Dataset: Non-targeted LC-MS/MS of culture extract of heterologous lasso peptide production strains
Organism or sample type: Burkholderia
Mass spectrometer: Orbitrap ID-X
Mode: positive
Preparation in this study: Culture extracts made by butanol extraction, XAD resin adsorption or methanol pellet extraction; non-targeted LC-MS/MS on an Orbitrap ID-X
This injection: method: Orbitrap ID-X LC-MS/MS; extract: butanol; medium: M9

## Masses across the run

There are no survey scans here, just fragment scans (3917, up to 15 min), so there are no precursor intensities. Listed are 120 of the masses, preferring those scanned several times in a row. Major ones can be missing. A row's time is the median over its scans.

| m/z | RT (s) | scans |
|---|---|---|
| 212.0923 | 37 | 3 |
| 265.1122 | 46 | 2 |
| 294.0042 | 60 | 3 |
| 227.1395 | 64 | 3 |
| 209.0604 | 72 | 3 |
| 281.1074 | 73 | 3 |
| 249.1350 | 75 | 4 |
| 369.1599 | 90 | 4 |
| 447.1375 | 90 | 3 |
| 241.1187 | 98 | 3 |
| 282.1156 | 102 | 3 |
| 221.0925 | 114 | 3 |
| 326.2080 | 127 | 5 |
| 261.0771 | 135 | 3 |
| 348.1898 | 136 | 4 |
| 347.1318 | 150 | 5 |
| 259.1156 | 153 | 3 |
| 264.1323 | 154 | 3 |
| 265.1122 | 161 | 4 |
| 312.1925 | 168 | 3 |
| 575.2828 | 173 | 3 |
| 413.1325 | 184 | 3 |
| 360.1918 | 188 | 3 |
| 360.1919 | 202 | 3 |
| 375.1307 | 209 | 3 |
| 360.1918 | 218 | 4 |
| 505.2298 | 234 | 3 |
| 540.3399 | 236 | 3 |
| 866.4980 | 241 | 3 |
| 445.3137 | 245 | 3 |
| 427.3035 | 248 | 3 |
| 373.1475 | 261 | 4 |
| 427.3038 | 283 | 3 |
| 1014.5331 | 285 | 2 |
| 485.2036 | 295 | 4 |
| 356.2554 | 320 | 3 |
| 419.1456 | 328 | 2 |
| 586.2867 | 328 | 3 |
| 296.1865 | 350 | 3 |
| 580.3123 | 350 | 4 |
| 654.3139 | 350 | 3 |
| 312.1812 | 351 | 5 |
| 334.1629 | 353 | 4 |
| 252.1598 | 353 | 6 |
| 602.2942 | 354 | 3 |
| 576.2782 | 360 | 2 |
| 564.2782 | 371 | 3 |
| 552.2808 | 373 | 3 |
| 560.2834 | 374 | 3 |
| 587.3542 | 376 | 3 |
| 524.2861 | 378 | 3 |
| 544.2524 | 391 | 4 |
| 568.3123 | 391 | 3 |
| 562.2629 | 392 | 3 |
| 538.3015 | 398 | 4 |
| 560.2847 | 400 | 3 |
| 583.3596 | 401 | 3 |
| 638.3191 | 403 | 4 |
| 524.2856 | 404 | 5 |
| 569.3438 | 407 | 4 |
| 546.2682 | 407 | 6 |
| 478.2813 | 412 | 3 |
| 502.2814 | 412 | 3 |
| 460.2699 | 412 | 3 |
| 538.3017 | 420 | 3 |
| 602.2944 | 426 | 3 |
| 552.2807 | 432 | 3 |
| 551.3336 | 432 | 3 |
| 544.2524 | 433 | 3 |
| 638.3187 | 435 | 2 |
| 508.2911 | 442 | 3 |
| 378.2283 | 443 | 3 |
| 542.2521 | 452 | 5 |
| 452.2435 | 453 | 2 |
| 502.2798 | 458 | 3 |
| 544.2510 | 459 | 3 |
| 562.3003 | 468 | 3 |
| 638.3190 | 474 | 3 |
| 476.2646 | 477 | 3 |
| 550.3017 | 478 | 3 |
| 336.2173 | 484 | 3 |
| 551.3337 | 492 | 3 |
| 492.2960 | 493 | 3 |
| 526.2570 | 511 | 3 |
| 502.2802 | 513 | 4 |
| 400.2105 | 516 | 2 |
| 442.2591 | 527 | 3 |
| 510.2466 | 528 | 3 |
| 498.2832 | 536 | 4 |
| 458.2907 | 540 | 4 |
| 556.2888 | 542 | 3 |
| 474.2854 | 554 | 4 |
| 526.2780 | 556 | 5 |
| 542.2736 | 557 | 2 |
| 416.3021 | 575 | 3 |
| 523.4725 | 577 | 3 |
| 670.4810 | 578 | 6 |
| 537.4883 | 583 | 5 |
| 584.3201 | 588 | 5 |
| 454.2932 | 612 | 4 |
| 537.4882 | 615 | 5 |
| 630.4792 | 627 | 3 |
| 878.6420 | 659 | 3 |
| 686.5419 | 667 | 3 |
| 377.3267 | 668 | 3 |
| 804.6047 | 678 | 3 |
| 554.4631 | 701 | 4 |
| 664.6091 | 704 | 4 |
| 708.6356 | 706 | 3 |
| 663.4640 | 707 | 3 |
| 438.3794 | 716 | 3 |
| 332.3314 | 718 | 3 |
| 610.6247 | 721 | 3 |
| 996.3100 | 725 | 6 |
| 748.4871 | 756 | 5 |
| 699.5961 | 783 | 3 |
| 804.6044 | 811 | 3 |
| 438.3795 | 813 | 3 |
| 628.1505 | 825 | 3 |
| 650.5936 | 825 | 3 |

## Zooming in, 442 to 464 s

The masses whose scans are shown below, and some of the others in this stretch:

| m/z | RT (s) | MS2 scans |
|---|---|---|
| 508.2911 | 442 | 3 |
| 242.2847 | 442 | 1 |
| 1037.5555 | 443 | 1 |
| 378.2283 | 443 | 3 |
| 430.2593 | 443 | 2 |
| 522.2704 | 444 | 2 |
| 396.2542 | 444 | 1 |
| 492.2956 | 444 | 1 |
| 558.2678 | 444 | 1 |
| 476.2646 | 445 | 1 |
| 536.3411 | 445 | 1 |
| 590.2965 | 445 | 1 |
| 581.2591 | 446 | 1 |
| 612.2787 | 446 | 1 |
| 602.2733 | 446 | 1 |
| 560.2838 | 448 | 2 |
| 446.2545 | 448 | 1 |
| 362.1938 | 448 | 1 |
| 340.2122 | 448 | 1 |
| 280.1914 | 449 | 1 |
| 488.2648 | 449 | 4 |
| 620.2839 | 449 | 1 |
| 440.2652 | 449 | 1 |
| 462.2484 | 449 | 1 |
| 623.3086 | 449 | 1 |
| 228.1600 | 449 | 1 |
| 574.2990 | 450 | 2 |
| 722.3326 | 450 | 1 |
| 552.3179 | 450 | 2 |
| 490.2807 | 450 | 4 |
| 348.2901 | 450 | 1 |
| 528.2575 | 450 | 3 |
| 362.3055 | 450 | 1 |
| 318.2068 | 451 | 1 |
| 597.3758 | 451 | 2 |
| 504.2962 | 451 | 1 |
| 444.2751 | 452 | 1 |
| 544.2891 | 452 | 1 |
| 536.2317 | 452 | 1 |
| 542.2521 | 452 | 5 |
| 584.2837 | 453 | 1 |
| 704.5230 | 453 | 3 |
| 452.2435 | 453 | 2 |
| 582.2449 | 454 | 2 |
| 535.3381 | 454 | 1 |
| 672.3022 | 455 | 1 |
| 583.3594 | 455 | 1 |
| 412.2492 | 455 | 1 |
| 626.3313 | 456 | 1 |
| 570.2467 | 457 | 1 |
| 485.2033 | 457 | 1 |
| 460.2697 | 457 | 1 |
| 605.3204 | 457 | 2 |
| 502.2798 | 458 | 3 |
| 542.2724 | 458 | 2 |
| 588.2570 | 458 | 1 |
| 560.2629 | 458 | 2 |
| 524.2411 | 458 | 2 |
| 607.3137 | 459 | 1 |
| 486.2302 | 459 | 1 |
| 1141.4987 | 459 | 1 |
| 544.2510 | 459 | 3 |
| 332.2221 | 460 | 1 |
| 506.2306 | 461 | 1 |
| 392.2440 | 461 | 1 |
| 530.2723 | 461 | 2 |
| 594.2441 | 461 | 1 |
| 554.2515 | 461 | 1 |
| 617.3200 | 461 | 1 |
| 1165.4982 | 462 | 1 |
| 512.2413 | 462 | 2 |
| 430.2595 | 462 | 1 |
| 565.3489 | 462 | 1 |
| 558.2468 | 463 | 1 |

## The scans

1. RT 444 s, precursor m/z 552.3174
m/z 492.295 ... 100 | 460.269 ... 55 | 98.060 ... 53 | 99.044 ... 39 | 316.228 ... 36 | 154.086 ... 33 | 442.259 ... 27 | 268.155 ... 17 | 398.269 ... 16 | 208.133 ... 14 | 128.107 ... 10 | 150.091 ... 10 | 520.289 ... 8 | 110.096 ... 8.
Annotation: [M+H]+ of C29H45NO9; a weak lead is COC(=O)CC1CC(C)(O)C(O)C(C=CC(C)=CCC2OC(C)C(NC(=O)C=CC(C)OC(C)=O)CC2C)O1 or something close to it. (p = 0.51).
Peak assignments:
- 98.060: C5H8NO+
- 99.044: C5H7O2+
- 110.096: C7H12N+
- 128.107: C7H14NO+
- 150.091: C9H12NO+
- 154.086: C8H12NO2+
- 208.133: C12H18NO2+
- 268.155: C14H22NO4+
- 316.228: C20H30NO2+
- 398.269: C25H36NO3+
- 442.259: C26H36NO5+
- 460.269: C26H38NO6+ (loss of C3H8O3)
- 492.295: C27H42NO7+ (loss of C2H4O2)
- 520.289: C28H42NO8+ (loss of CH4O)

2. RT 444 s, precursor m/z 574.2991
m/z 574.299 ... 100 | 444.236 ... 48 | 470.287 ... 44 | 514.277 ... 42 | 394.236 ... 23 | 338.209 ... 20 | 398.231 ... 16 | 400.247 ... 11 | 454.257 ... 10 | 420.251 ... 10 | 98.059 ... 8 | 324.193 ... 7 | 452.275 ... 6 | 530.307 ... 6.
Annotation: Comes out with scan 1, and together they fit one molecule, C29H45NO9, as [M+H]+ there and [M+Na]+ here. The ion is then C29H45NNaO9+.
Peak assignments:
- 98.059: C5H8NO+
- 324.193: C19H27NNaO2+
- 338.209: C20H29NNaO2+
- 394.236: C23H33NNaO3+
- 420.251: C25H35NNaO3+
- 444.236: C23H35NNaO6+
- 452.275: C26H39NNaO4+
- 470.287: C26H41NNaO5+
- 514.277: C27H41NNaO7+ (loss of C2H4O2)
- 530.307: C28H45NNaO7+ (loss of CO2)
- 574.299: C29H45NNaO9+ (precursor)

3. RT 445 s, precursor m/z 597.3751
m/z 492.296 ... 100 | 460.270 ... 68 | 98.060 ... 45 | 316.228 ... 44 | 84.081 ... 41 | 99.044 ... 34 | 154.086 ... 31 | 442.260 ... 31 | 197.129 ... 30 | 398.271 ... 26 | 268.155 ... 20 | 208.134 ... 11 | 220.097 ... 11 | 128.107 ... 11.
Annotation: Small ions: 154.086 C8H12NO2+, 99.044 C5H7O2+, 84.081 C5H10N+. No confident formula. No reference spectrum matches.

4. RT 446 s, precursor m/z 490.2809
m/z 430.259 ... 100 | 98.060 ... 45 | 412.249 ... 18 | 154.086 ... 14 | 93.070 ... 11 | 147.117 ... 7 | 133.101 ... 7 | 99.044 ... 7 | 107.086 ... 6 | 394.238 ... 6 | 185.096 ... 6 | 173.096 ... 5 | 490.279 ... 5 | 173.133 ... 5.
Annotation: Ion formula C27H40NO7+; adduct and structure open. (p = 1.00).
Peak assignments:
- 93.070: C7H9+
- 98.060: C5H8NO+
- 99.044: C5H7O2+
- 107.086: C8H11+
- 133.101: C10H13+
- 147.117: C11H15+
- 154.086: C8H12NO2+
- 173.096: C12H13O+
- 173.133: C13H17+
- 185.096: C13H13O+
- 394.238: C25H32NO3+
- 412.249: C25H34NO4+ (loss of C2H6O3)
- 430.259: C25H36NO5+ (loss of C2H4O2)
- 490.279: C27H40NO7+ (precursor)

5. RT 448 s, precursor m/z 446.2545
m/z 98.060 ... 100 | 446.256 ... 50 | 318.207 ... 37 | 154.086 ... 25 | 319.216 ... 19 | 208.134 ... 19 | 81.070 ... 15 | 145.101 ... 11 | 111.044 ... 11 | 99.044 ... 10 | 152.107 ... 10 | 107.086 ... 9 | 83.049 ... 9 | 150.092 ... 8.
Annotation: Ion formula C25H36NO6+; adduct and structure open. May be an in-source fragment. (p = 1.00).
Peak assignments:
- 81.070: C6H9+
- 83.049: C5H7O+
- 98.060: C5H8NO+
- 99.044: C5H7O2+
- 107.086: C8H11+
- 111.044: C6H7O2+
- 145.101: C11H13+
- 150.092: C9H12NO+
- 152.107: C9H14NO+
- 154.086: C8H12NO2+
- 208.134: C12H18NO2+
- 318.207: C19H28NO3+
- 446.256: C25H36NO6+ (precursor)

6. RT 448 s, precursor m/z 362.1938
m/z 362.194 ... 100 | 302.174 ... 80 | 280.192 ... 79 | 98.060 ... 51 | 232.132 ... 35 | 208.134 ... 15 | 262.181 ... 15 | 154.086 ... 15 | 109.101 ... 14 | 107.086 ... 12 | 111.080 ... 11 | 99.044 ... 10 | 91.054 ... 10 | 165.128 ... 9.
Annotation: C18H29NNaO5+; most likely C18H29NO5 as [M+Na]+. No structure assigned. This ion alone may not settle the call. (p = 0.79).
Peak assignments:
- 91.054: C7H7+
- 98.060: C5H8NO+
- 99.044: C5H7O2+
- 107.086: C8H11+
- 109.101: C8H13+
- 111.080: C7H11O+
- 154.086: C8H12NO2+
- 165.128: C11H17O+
- 208.134: C12H18NO2+
- 232.132: C12H19NNaO2+
- 262.181: C16H24NO2+
- 280.192: C16H26NO3+ (loss of C2H3NaO2)
- 302.174: C16H25NNaO3+ (loss of C2H4O2)
- 362.194: C18H29NNaO5+ (precursor)

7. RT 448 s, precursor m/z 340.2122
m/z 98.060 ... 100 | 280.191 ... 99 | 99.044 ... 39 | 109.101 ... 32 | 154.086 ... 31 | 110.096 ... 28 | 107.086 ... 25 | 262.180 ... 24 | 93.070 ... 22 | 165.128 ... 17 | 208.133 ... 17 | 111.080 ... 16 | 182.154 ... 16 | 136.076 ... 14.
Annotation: Comes out with scan 6, and together they fit one molecule, C18H29NO5, as [M+Na]+ there and [M+H]+ here. So this ion is probably C18H30NO5+.
Peak assignments:
- 93.070: C7H9+
- 98.060: C5H8NO+
- 99.044: C5H7O2+
- 107.086: C8H11+
- 109.101: C8H13+
- 110.096: C7H12N+
- 111.080: C7H11O+
- 136.076: C8H10NO+
- 154.086: C8H12NO2+
- 165.128: C11H17O+
- 182.154: C11H20NO+
- 208.133: C12H18NO2+
- 262.180: C16H24NO2+ (loss of C2H6O3)
- 280.191: C16H26NO3+ (loss of C2H4O2)

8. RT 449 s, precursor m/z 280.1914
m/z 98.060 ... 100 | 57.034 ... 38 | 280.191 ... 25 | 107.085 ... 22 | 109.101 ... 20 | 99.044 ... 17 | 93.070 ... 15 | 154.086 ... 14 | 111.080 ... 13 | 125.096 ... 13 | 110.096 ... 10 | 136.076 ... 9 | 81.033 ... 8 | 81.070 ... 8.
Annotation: Ion formula C16H26NO3+; adduct and structure open. (p = 0.99).
Peak assignments:
- 57.034: C3H5O+
- 81.033: C5H5O+
- 81.070: C6H9+
- 93.070: C7H9+
- 98.060: C5H8NO+
- 99.044: C5H7O2+
- 107.085: C8H11+
- 109.101: C8H13+
- 110.096: C7H12N+
- 111.080: C7H11O+
- 125.096: C8H13O+
- 136.076: C8H10NO+
- 154.086: C8H12NO2+
- 280.191: C16H26NO3+ (precursor)

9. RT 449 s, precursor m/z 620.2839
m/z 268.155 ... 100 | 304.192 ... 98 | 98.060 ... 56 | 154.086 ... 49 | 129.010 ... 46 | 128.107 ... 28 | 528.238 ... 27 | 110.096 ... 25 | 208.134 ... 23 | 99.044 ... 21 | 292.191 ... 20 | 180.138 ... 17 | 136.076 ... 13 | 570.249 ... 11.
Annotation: Small ions: 154.086 C8H12NO2+, 136.076 C8H10NO+, 128.107 C7H14NO+, 110.096 C7H12N+, 99.044 C5H7O2+, 98.060 C5H8NO+. No confident formula. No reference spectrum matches.

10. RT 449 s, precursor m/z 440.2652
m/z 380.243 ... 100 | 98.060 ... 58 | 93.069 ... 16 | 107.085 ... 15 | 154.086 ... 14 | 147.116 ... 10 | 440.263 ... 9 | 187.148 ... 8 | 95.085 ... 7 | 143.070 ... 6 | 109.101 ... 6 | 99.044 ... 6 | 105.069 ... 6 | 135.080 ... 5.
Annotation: Ion formula C23H38NO7+; adduct and structure open. (p = 1.00).
Peak assignments:
- 93.069: C7H9+
- 95.085: C7H11+
- 98.060: C5H8NO+
- 99.044: C5H7O2+
- 105.069: C8H9+
- 107.085: C8H11+
- 109.101: C8H13+
- 135.080: C9H11O+
- 143.070: C7H11O3+
- 147.116: C11H15+
- 154.086: C8H12NO2+
- 187.148: C14H19+
- 380.243: C21H34NO5+ (loss of C2H4O2)
- 440.263: C23H38NO7+ (precursor)

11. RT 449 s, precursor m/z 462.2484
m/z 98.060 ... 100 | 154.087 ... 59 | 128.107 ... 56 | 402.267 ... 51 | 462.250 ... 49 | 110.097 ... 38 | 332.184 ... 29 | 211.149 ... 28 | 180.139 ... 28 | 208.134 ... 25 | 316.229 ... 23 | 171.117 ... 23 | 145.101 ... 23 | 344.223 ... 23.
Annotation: Ion formula C25H36NO7+; adduct and structure open. (p = 0.97).
Peak assignments:
- 98.060: C5H8NO+
- 110.097: C7H12N+
- 128.107: C7H14NO+
- 145.101: C11H13+
- 154.087: C8H12NO2+
- 171.117: C13H15+
- 180.139: C11H18NO+
- 208.134: C12H18NO2+
- 211.149: C16H19+
- 344.223: C21H30NO3+
- 462.250: C25H36NO7+ (precursor)

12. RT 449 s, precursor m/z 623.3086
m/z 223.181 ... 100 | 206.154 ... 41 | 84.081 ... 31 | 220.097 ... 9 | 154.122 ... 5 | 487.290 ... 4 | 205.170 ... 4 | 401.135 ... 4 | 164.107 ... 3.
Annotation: C33H43N4O8+; most likely C33H42N4O8 as [M+H]+. No structure assigned. (p = 0.85). Class: Benzene and substituted derivatives.
Peak assignments:
- 84.081: C5H10N+
- 154.122: C9H16NO+
- 206.154: C13H20NO+
- 220.097: C12H14NO3+
- 223.181: C13H23N2O+
- 487.290: C26H39N4O5+

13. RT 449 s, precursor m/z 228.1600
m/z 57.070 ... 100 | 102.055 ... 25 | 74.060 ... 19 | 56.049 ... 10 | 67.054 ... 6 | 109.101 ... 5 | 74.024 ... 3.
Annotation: C12H22NO3+; most likely C12H21NO3 as [M+H]+. No structure assigned. (p = 0.99). Class: Carboxylic acids and derivatives.
Peak assignments:
- 56.049: C3H6N+
- 57.070: C4H9+
- 67.054: C5H7+
- 74.060: C3H8NO+
- 102.055: C4H8NO2+
- 109.101: C8H13+

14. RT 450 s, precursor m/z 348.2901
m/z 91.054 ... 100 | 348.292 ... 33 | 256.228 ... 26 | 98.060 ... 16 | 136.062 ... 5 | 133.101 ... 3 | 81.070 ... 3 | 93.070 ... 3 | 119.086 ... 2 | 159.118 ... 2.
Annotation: C22H38NO2+; most likely C22H38NO2 as [M]+. No structure assigned. (p = 0.85).
Possible structures for C22H38NO2 [M]+ (probability):
- C[N+](C)(CCCCCCCCCCCCC(=O)O)Cc1ccccc1 (in silico): 14%
- other: 86%
Peak assignments:
- 91.054: C7H7+
- 98.060: C5H8NO+
- 348.292: C22H38NO2+ (precursor)

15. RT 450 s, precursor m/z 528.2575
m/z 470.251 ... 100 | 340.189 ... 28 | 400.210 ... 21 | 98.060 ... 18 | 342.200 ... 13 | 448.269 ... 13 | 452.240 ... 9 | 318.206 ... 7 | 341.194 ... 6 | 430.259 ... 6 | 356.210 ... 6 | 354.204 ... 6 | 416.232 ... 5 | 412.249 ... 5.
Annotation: C27H39NNaO8+; most likely C27H39NO8 as [M+Na]+. No structure assigned. (p = 0.97).
Peak assignments:
- 98.060: C5H8NO+
- 318.206: C19H28NO3+
- 340.189: C19H27NNaO3+
- 354.204: C20H29NNaO3+
- 412.249: C25H34NO4+
- 430.259: C25H36NO5+ (loss of C2H3NaO3)
- 452.240: C25H35NNaO5+ (loss of C2H4O3)
- 470.251: C25H37NNaO6+ (loss of C2H2O2)

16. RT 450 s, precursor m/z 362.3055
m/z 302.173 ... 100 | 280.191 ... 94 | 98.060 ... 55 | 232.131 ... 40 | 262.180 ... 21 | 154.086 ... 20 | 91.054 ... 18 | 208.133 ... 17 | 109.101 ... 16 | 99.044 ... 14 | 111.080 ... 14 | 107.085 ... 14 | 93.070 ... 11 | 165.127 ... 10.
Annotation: Ion formula C23H40NO2+; adduct and structure open. This scan alone may not settle the call.

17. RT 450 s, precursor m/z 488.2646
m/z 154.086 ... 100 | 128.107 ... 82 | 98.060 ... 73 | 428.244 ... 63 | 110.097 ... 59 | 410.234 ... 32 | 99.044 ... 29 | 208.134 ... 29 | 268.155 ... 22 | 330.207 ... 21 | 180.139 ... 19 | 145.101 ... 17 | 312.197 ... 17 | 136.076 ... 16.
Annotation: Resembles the [M+H-2H2O]+ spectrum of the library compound (CC(=O)OC(C)C=CC(=O)NC1CC(C)C(CC=C(C)C=CC2OC(C)(O)CC3(CO3)C2O)OC1C, m/z 472.2694); the precursor differs by +O. Ion formula C27H38NO7+. Treat the relationship as a lead only.
Peak assignments:
- 98.060: C5H8NO+
- 99.044: C5H7O2+
- 110.097: C7H12N+
- 128.107: C7H14NO+
- 145.101: C11H13+
- 154.086: C8H12NO2+
- 180.139: C11H18NO+
- 208.134: C12H18NO2+
- 268.155: C14H22NO4+
- 330.207: C20H28NO3+
- 410.234: C25H32NO4+ (loss of C2H6O3)
- 428.244: C25H34NO5+ (loss of C2H4O2)

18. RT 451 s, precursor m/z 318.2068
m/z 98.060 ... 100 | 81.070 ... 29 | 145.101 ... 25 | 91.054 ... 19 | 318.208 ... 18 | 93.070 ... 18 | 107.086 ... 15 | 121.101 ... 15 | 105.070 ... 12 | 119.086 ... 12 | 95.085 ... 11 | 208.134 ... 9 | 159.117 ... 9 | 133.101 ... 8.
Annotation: Ion formula C19H28NO3+; adduct and structure open. May be an in-source fragment. (p = 0.99).
Peak assignments:
- 81.070: C6H9+
- 91.054: C7H7+
- 93.070: C7H9+
- 95.085: C7H11+
- 98.060: C5H8NO+
- 105.070: C8H9+
- 107.086: C8H11+
- 119.086: C9H11+
- 121.101: C9H13+
- 133.101: C10H13+
- 145.101: C11H13+
- 159.117: C12H15+
- 208.134: C12H18NO2+
- 318.208: C19H28NO3+ (precursor)

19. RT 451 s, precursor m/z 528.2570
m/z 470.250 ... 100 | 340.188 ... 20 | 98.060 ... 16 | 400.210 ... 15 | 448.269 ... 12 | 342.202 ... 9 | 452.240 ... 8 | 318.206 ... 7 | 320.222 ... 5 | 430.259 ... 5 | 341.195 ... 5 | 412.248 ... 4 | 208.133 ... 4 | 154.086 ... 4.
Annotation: C27H39NNaO8+; most likely C27H39NO8 as [M+Na]+. No structure assigned. (p = 0.98).
Peak assignments:
- 98.060: C5H8NO+
- 208.133: C12H18NO2+
- 318.206: C19H28NO3+
- 320.222: C19H30NO3+
- 340.188: C19H27NNaO3+
- 341.195: C18H29O6+
- 342.202: C19H29NNaO3+
- 400.210: C21H31NNaO5+
- 412.248: C25H34NO4+
- 430.259: C25H36NO5+ (loss of C2H3NaO3)
- 448.269: C25H38NO6+ (loss of C2HNaO2)
- 452.240: C25H35NNaO5+ (loss of C2H4O3)
- 470.250: C25H37NNaO6+ (loss of C2H2O2)

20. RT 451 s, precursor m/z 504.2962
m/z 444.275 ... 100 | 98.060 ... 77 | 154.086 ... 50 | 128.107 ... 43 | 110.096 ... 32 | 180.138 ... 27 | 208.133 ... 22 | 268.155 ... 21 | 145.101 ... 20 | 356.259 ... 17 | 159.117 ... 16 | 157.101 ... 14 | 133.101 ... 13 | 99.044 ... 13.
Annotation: C28H42NO7+; most likely C28H41NO7 as [M+H]+. No structure assigned. (p = 0.75).
Possible structures (probability):
- CC(=O)OC(C)C=CC(=O)NC1CC(C)C(CC=C(C)C=CC2OC3(CC3)CC3(CO3)C2O)OC1C as [M+H]+: 18%
- Spliceostatin B, C=C1CC(C=CC(C)=CCC2OC(C)C(NC(=O)C=CC(C)OC(C)=O)CC2C)OC(CC(=O)O)C1 as [M+H]+: 9%
- COC1(C)CC2(CO2)C(O)C(C=CC(C)=CCC2OC(C)C(NC(=O)C=CC(C)OC(C)=O)CC2C)O1 as [M+H-H2O]+: 3%
- other: 70%
Peak assignments:
- 98.060: C5H8NO+
- 99.044: C5H7O2+
- 110.096: C7H12N+
- 128.107: C7H14NO+
- 133.101: C10H13+
- 145.101: C11H13+
- 154.086: C8H12NO2+
- 157.101: C12H13+
- 159.117: C12H15+
- 180.138: C11H18NO+
- 208.133: C12H18NO2+
- 268.155: C14H22NO4+
- 356.259: C23H34NO2+
- 444.275: C26H38NO5+ (loss of C2H4O2)

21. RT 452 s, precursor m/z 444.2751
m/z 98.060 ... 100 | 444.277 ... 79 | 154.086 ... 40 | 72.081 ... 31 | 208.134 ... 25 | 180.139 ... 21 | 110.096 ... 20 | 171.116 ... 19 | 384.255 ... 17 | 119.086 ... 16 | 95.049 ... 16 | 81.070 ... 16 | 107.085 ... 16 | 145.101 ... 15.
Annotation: [M+H-H2O]+ of C26H39NO6; a weak lead is CC(=O)OC(C)C=CC(=O)NC1CC(C)C(CC=C(C)C=CC2CC3(CCO2)CO3)OC1C or something close to it. (p = 0.50).
Possible structures (probability):
- CC(=O)OC(C)C=CC(=O)NC1CC(C)C(CC=C(C)C=CC2CC3(CCO2)CO3)OC1C as [M+H-H2O]+: 22%
- CC(=O)OC(C)C=CC(=O)NC1CC(C)C(CC=C(C)CCC2OCCC3(CO3)C2O)OC1C as [M+H-2H2O]+: 4%
- other: 74%
Peak assignments:
- 72.081: C4H10N+
- 81.070: C6H9+
- 95.049: C6H7O+
- 98.060: C5H8NO+
- 107.085: C8H11+
- 110.096: C7H12N+
- 119.086: C9H11+
- 145.101: C11H13+
- 154.086: C8H12NO2+
- 171.116: C13H15+
- 180.139: C11H18NO+
- 208.134: C12H18NO2+
- 384.255: C24H34NO3+ (loss of C2H4O2)
- 444.277: C26H38NO5+ (precursor)

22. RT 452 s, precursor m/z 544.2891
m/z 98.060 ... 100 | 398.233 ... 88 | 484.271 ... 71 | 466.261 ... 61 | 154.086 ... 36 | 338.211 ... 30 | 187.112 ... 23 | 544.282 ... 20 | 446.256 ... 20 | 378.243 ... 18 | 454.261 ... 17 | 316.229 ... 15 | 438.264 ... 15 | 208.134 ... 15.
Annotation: [M+Na]+ of C28H43NO8; a weak lead is CC(=O)OC(C)C=CC(=O)NC1CC(C)C(CC=C(C)C=CC2OC(C)(C)C(O)C3(CO3)C2O)OC1C or something close to it. (p = 0.51).
Peak assignments:
- 98.060: C5H8NO+
- 154.086: C8H12NO2+
- 187.112: C13H15O+
- 208.134: C12H18NO2+
- 338.211: C22H28NO2+
- 378.243: C25H32NO2+
- 398.233: C24H32NO4+
- 438.264: C27H36NO4+
- 466.261: C28H36NO5+
- 484.271: C28H38NO6+
- 544.282: C28H43NNaO8+ (precursor)

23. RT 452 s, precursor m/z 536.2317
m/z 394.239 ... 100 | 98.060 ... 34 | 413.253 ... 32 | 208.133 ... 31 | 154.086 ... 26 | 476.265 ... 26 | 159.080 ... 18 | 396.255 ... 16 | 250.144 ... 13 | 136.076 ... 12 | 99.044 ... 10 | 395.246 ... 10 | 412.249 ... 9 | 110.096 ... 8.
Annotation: Ranked ion formulas (unconfirmed): C27H38NO8S+, score 0.62. Assuming C27H38NO8S+: assigned product ions: 476.265 C26H38NO7+, 412.249 C25H34NO4+, 396.255 C25H34NO3+, 394.239 C25H32NO3+, 250.144 C14H20NO3+, 208.133 C12H18NO2+, 159.080 C11H11O+, 154.086 C8H12NO2+, 136.076 C8H10NO+, 110.096 C7H12N+, 99.044 C5H7O2+, 98.060 C5H8NO+. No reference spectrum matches.

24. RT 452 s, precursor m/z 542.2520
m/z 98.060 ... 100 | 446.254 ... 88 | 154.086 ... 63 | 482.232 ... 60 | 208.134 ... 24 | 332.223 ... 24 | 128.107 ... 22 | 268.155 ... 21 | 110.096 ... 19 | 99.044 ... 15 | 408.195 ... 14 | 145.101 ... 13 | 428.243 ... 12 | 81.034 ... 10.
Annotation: Comes out with scan 20, and together they fit one molecule, C28H41NO7, as [M+H]+ there and [M+K]+ here. That would make the ion C28H41KNO7+.
Peak assignments:
- 81.034: C5H5O+
- 98.060: C5H8NO+
- 99.044: C5H7O2+
- 110.096: C7H12N+
- 128.107: C7H14NO+
- 145.101: C11H13+
- 154.086: C8H12NO2+
- 208.134: C12H18NO2+
- 268.155: C14H22NO4+
- 332.223: C20H30NO3+
- 408.195: C23H31KNO3+
- 428.243: C25H34NO5+
- 446.254: C25H36NO6+ (loss of C3H5KO)
- 482.232: C26H37KNO5+ (loss of C2H4O2)

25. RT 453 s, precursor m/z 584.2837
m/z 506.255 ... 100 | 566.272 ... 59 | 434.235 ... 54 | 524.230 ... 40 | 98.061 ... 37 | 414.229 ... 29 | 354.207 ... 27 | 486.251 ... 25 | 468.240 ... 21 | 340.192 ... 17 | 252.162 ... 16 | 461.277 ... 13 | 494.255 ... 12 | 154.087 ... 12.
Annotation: Ion formula C30H43NNaO9+; adduct and structure open. This ion alone may not settle the call. (p = 0.97).
Peak assignments:
- 98.061: C5H8NO+
- 154.087: C8H12NO2+
- 340.192: C21H26NO3+
- 354.207: C22H28NO3+
- 414.229: C24H32NO5+
- 434.235: C18H37NNaO9+
- 461.277: C26H39NO6+•
- 468.240: C27H34NO6+
- 486.251: C27H36NO7+ (loss of C3H7NaO2)
- 494.255: C29H36NO6+
- 506.255: C30H36NO6+
- 566.272: C30H41NNaO8+ (loss of H2O)

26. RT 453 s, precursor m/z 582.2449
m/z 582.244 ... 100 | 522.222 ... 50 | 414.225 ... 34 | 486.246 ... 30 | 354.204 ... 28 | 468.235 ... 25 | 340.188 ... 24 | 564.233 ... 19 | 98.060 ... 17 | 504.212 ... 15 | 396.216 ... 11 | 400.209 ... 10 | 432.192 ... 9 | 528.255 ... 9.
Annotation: C27H42ClNNaO9+; most likely C27H42ClNO9 as [M+Na]+. No structure assigned. (p = 0.99). Class: Fatty Acyls.
Peak assignments:
- 98.060: C5H8NO+
- 504.212: C25H36ClNNaO6+ (loss of C2H6O3)
- 522.222: C25H38ClNNaO7+ (loss of C2H4O2)
- 564.233: C27H40ClNNaO8+ (loss of H2O)
- 582.244: C27H42ClNNaO9+ (precursor)

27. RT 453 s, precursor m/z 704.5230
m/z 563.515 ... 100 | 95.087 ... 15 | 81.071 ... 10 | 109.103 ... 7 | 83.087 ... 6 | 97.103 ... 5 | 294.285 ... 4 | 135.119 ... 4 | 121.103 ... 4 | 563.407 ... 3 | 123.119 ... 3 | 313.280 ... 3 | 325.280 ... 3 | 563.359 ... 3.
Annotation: Ion formula C38H75NO8P+; adduct and structure open. (p = 0.91). Class: Glycerophospholipids.
Peak assignments:
- 563.515: C33H72O4P+

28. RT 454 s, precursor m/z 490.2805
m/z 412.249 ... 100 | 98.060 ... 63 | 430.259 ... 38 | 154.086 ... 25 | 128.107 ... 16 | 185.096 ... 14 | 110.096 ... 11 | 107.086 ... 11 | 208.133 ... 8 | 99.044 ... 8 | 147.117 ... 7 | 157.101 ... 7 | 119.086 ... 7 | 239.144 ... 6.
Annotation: Ion formula C27H40NO7+; adduct and structure open. (p = 1.00).
Peak assignments:
- 98.060: C5H8NO+
- 99.044: C5H7O2+
- 107.086: C8H11+
- 110.096: C7H12N+
- 119.086: C9H11+
- 128.107: C7H14NO+
- 147.117: C11H15+
- 154.086: C8H12NO2+
- 157.101: C12H13+
- 185.096: C13H13O+
- 208.133: C12H18NO2+
- 239.144: C17H19O+
- 412.249: C25H34NO4+ (loss of C2H6O3)
- 430.259: C25H36NO5+ (loss of C2H4O2)

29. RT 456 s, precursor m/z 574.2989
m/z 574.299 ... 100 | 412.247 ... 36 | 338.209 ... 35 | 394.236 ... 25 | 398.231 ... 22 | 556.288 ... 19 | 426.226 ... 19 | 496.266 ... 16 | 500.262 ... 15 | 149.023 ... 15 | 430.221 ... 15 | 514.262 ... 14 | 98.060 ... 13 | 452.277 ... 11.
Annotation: Appears at about the same time as scan 1, and together they fit one molecule, C29H45NO9, as [M+H]+ there and [M+Na]+ here. So this ion is probably C29H45NNaO9+.
Peak assignments:
- 98.060: C5H8NO+
- 149.023: C8H5O3+
- 338.209: C20H29NNaO2+
- 394.236: C23H33NNaO3+
- 412.247: C23H35NNaO4+
- 426.226: C23H33NNaO5+
- 452.277: C26H39NNaO4+
- 496.266: C27H39NNaO6+ (loss of C2H6O3)
- 556.288: C29H43NNaO8+ (loss of H2O)
- 574.299: C29H45NNaO9+ (precursor)

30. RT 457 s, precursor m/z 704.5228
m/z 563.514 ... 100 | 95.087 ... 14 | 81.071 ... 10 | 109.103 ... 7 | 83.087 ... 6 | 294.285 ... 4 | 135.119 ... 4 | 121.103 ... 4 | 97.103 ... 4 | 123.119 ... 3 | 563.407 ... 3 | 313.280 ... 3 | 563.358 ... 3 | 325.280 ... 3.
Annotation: Ion formula C38H75NO8P+; adduct and structure open. (p = 0.91). Class: Glycerophospholipids.
Peak assignments:
- 563.514: C33H72O4P+

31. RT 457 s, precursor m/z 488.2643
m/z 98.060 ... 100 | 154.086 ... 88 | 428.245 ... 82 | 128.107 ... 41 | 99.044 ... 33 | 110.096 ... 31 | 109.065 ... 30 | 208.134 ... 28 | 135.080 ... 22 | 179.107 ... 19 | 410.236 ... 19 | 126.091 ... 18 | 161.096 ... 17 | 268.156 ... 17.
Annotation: Ion formula C27H38NO7+; adduct and structure open. (p = 1.00).
Possible structures (probability):
- CC(=O)OC(C)C=CC(=O)NC1CC(C)C(CC=C(C)C=CC2OC(C)(O)C(O)C3(CO3)C2O)OC1C as [M+H-2H2O]+: 6%
- CC(=O)OC(C)C=CC(=O)NC1CC(C)C(CC=C(C)C=CC2OC(C)(O)CC3(CO3)C2=O)OC1C as [M+H-H2O]+ (in silico): 5%
- other: 89%
Peak assignments:
- 98.060: C5H8NO+
- 99.044: C5H7O2+
- 109.065: C7H9O+
- 110.096: C7H12N+
- 126.091: C7H12NO+
- 128.107: C7H14NO+
- 135.080: C9H11O+
- 154.086: C8H12NO2+
- 161.096: C11H13O+
- 179.107: C11H15O2+
- 208.134: C12H18NO2+

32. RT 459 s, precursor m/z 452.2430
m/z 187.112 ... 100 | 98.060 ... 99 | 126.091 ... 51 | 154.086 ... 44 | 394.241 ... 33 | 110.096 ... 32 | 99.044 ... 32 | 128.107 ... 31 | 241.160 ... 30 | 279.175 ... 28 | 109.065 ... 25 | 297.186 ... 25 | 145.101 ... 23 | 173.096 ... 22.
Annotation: Ion formula probably C27H34NO5+. This ion alone may not settle the call. (p = 0.86).
Peak assignments:
- 98.060: C5H8NO+
- 99.044: C5H7O2+
- 109.065: C7H9O+
- 110.096: C7H12N+
- 126.091: C7H12NO+
- 128.107: C7H14NO+
- 145.101: C11H13+
- 154.086: C8H12NO2+
- 173.096: C12H13O+
- 187.112: C13H15O+
- 241.160: C17H21O+
- 279.175: C20H23O+

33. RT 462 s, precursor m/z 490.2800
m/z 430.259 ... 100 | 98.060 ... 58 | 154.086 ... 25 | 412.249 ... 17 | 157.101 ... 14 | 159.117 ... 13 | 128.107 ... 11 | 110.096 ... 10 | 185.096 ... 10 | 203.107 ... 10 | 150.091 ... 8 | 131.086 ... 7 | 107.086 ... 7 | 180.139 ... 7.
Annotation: Ion formula C27H40NO7+; adduct and structure open. (p = 1.00).
Peak assignments:
- 98.060: C5H8NO+
- 107.086: C8H11+
- 110.096: C7H12N+
- 128.107: C7H14NO+
- 131.086: C10H11+
- 150.091: C9H12NO+
- 154.086: C8H12NO2+
- 157.101: C12H13+
- 159.117: C12H15+
- 180.139: C11H18NO+
- 185.096: C13H13O+
- 203.107: C13H15O2+
- 412.249: C25H34NO4+ (loss of C2H6O3)
- 430.259: C25H36NO5+ (loss of C2H4O2)

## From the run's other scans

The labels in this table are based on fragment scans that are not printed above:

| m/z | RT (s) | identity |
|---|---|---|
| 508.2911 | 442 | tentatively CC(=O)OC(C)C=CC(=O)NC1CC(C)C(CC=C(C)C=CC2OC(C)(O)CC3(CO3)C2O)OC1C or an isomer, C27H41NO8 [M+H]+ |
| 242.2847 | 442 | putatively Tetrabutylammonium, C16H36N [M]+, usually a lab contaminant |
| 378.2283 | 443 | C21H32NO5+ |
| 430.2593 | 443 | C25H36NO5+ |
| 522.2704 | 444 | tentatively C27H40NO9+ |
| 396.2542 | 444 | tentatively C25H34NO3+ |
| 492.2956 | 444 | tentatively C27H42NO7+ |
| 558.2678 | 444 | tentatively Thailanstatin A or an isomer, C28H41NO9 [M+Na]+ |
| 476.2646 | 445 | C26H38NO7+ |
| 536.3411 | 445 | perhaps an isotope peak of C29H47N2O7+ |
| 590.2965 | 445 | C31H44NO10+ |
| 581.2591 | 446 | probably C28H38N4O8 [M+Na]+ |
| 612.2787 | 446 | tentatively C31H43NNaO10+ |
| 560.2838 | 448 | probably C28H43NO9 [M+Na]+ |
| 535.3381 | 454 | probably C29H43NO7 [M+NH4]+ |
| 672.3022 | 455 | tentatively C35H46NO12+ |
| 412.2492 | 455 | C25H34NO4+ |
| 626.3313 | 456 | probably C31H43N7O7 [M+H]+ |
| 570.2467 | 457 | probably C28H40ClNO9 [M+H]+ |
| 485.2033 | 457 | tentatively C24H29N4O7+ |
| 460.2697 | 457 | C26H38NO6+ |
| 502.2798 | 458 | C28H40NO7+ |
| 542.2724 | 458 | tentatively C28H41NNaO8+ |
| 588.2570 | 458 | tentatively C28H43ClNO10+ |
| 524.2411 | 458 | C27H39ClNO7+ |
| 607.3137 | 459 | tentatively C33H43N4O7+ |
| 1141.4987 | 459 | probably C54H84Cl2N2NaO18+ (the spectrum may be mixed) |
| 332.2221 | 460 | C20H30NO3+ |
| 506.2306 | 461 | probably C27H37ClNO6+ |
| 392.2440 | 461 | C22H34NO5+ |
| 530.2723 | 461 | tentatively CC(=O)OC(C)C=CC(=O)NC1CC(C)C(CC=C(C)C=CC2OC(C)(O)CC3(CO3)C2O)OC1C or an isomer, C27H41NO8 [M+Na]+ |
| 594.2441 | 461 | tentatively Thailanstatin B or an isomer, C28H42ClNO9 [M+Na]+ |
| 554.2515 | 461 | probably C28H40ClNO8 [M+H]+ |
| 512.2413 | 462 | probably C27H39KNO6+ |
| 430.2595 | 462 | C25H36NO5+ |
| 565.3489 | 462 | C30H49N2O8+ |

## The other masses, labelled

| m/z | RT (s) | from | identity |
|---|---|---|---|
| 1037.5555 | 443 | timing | probably [2M+Na]+ of the molecule that gives 508.2911 (C27H41NO8) |
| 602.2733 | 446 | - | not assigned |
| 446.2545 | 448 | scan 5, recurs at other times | C25H36NO6+ (perhaps background, or a peak's tail) |
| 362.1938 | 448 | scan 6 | probably C18H29NO5 [M+Na]+ |
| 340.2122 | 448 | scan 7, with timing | probably [M+H]+ of the molecule that gives 362.1938 (C18H29NO5) |
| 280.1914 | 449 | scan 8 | C16H26NO3+ |
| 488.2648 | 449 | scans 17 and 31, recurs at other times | C27H38NO7+ (perhaps background, or a peak's tail) |
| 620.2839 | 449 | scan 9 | not assigned |
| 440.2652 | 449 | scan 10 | C23H38NO7+ |
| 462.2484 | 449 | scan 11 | C25H36NO7+ |
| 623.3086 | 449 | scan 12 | probably C33H42N4O8 [M+H]+ |
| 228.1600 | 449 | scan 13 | probably C12H21NO3 [M+H]+ |
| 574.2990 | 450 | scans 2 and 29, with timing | probably [M+Na]+ of the molecule that gives 552.3179 (C29H45NO9) |
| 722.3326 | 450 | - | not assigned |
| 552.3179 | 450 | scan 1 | tentatively COC(=O)CC1CC(C)(O)C(O)C(C=CC(C)=CCC2OC(C)C(NC(=O)C=CC(C)OC(C)=O)CC2C)O1 or an isomer, C29H45NO9 [M+H]+ |
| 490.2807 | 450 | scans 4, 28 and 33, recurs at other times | C27H40NO7+ (perhaps background, or a peak's tail) |
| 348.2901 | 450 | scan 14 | probably C22H38NO2 [M]+ |
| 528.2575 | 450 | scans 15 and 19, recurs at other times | probably C27H39NO8 [M+Na]+ (perhaps background, or a peak's tail) |
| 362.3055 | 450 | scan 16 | probably C23H40NO2+ |
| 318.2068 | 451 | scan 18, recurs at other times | C19H28NO3+ (perhaps background, or a peak's tail) |
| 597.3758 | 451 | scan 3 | not assigned |
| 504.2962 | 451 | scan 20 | probably C28H41NO7 [M+H]+ |
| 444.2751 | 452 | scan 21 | tentatively CC(=O)OC(C)C=CC(=O)NC1CC(C)C(CC=C(C)C=CC2CC3(CCO2)CO3)OC1C or an isomer, C26H39NO6 [M+H-H2O]+ |
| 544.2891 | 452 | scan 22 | tentatively CC(=O)OC(C)C=CC(=O)NC1CC(C)C(CC=C(C)C=CC2OC(C)(C)C(O)C3(CO3)C2O)OC1C or an isomer, C28H43NO8 [M+Na]+ |
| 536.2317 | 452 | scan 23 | not assigned |
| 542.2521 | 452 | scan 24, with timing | probably [M+K]+ of the molecule that gives 504.2962 (C28H41NO7) |
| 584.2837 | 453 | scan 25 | probably C30H43NNaO9+ |
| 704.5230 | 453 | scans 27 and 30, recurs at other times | C38H75NO8P+ (perhaps background, or a peak's tail) |
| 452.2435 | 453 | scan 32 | tentatively C27H34NO5+ |
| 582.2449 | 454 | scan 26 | probably C27H42ClNO9 [M+Na]+ |
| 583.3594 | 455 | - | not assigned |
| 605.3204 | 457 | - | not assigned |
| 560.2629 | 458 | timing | probably [M+H]+ of the molecule that gives 582.2449 (C27H42ClNO9) |
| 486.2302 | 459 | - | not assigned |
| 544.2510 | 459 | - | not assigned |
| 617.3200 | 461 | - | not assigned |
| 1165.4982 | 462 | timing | probably [2M+Na]+ of the molecule that gives 594.2441 (tentatively Thailanstatin B or an isomer) |
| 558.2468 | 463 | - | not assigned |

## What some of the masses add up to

- At 442 s, 2 masses probably come from one molecule, tentatively CC(=O)OC(C)C=CC(=O)NC1CC(C)C(CC=C(C)C=CC2OC(C)(O)CC3(CO3)C2O)OC1C or an isomer (C27H41NO8): 508.2911 [M+H]+ and 1037.5555 [2M+Na]+.
- At 448 s, 2 masses probably come from one molecule, C18H29NO5: 362.1938 [M+Na]+ and 340.2122 [M+H]+.
- At 450 s, 2 masses probably come from one molecule, tentatively COC(=O)CC1CC(C)(O)C(O)C(C=CC(C)=CCC2OC(C)C(NC(=O)C=CC(C)OC(C)=O)CC2C)O1 or an isomer (C29H45NO9): 552.3179 [M+H]+ and 574.2990 [M+Na]+.
- At 451 s, 2 masses probably come from one molecule, C28H41NO7: 504.2962 [M+H]+ and 542.2521 [M+K]+.
- At 454 s, 2 masses probably come from one molecule, C27H42ClNO9: 582.2449 [M+Na]+ and 560.2629 [M+H]+.
- At 461 s, 2 masses probably come from one molecule, tentatively Thailanstatin B or an isomer (C28H42ClNO9): 594.2441 [M+Na]+ and 1165.4982 [2M+Na]+.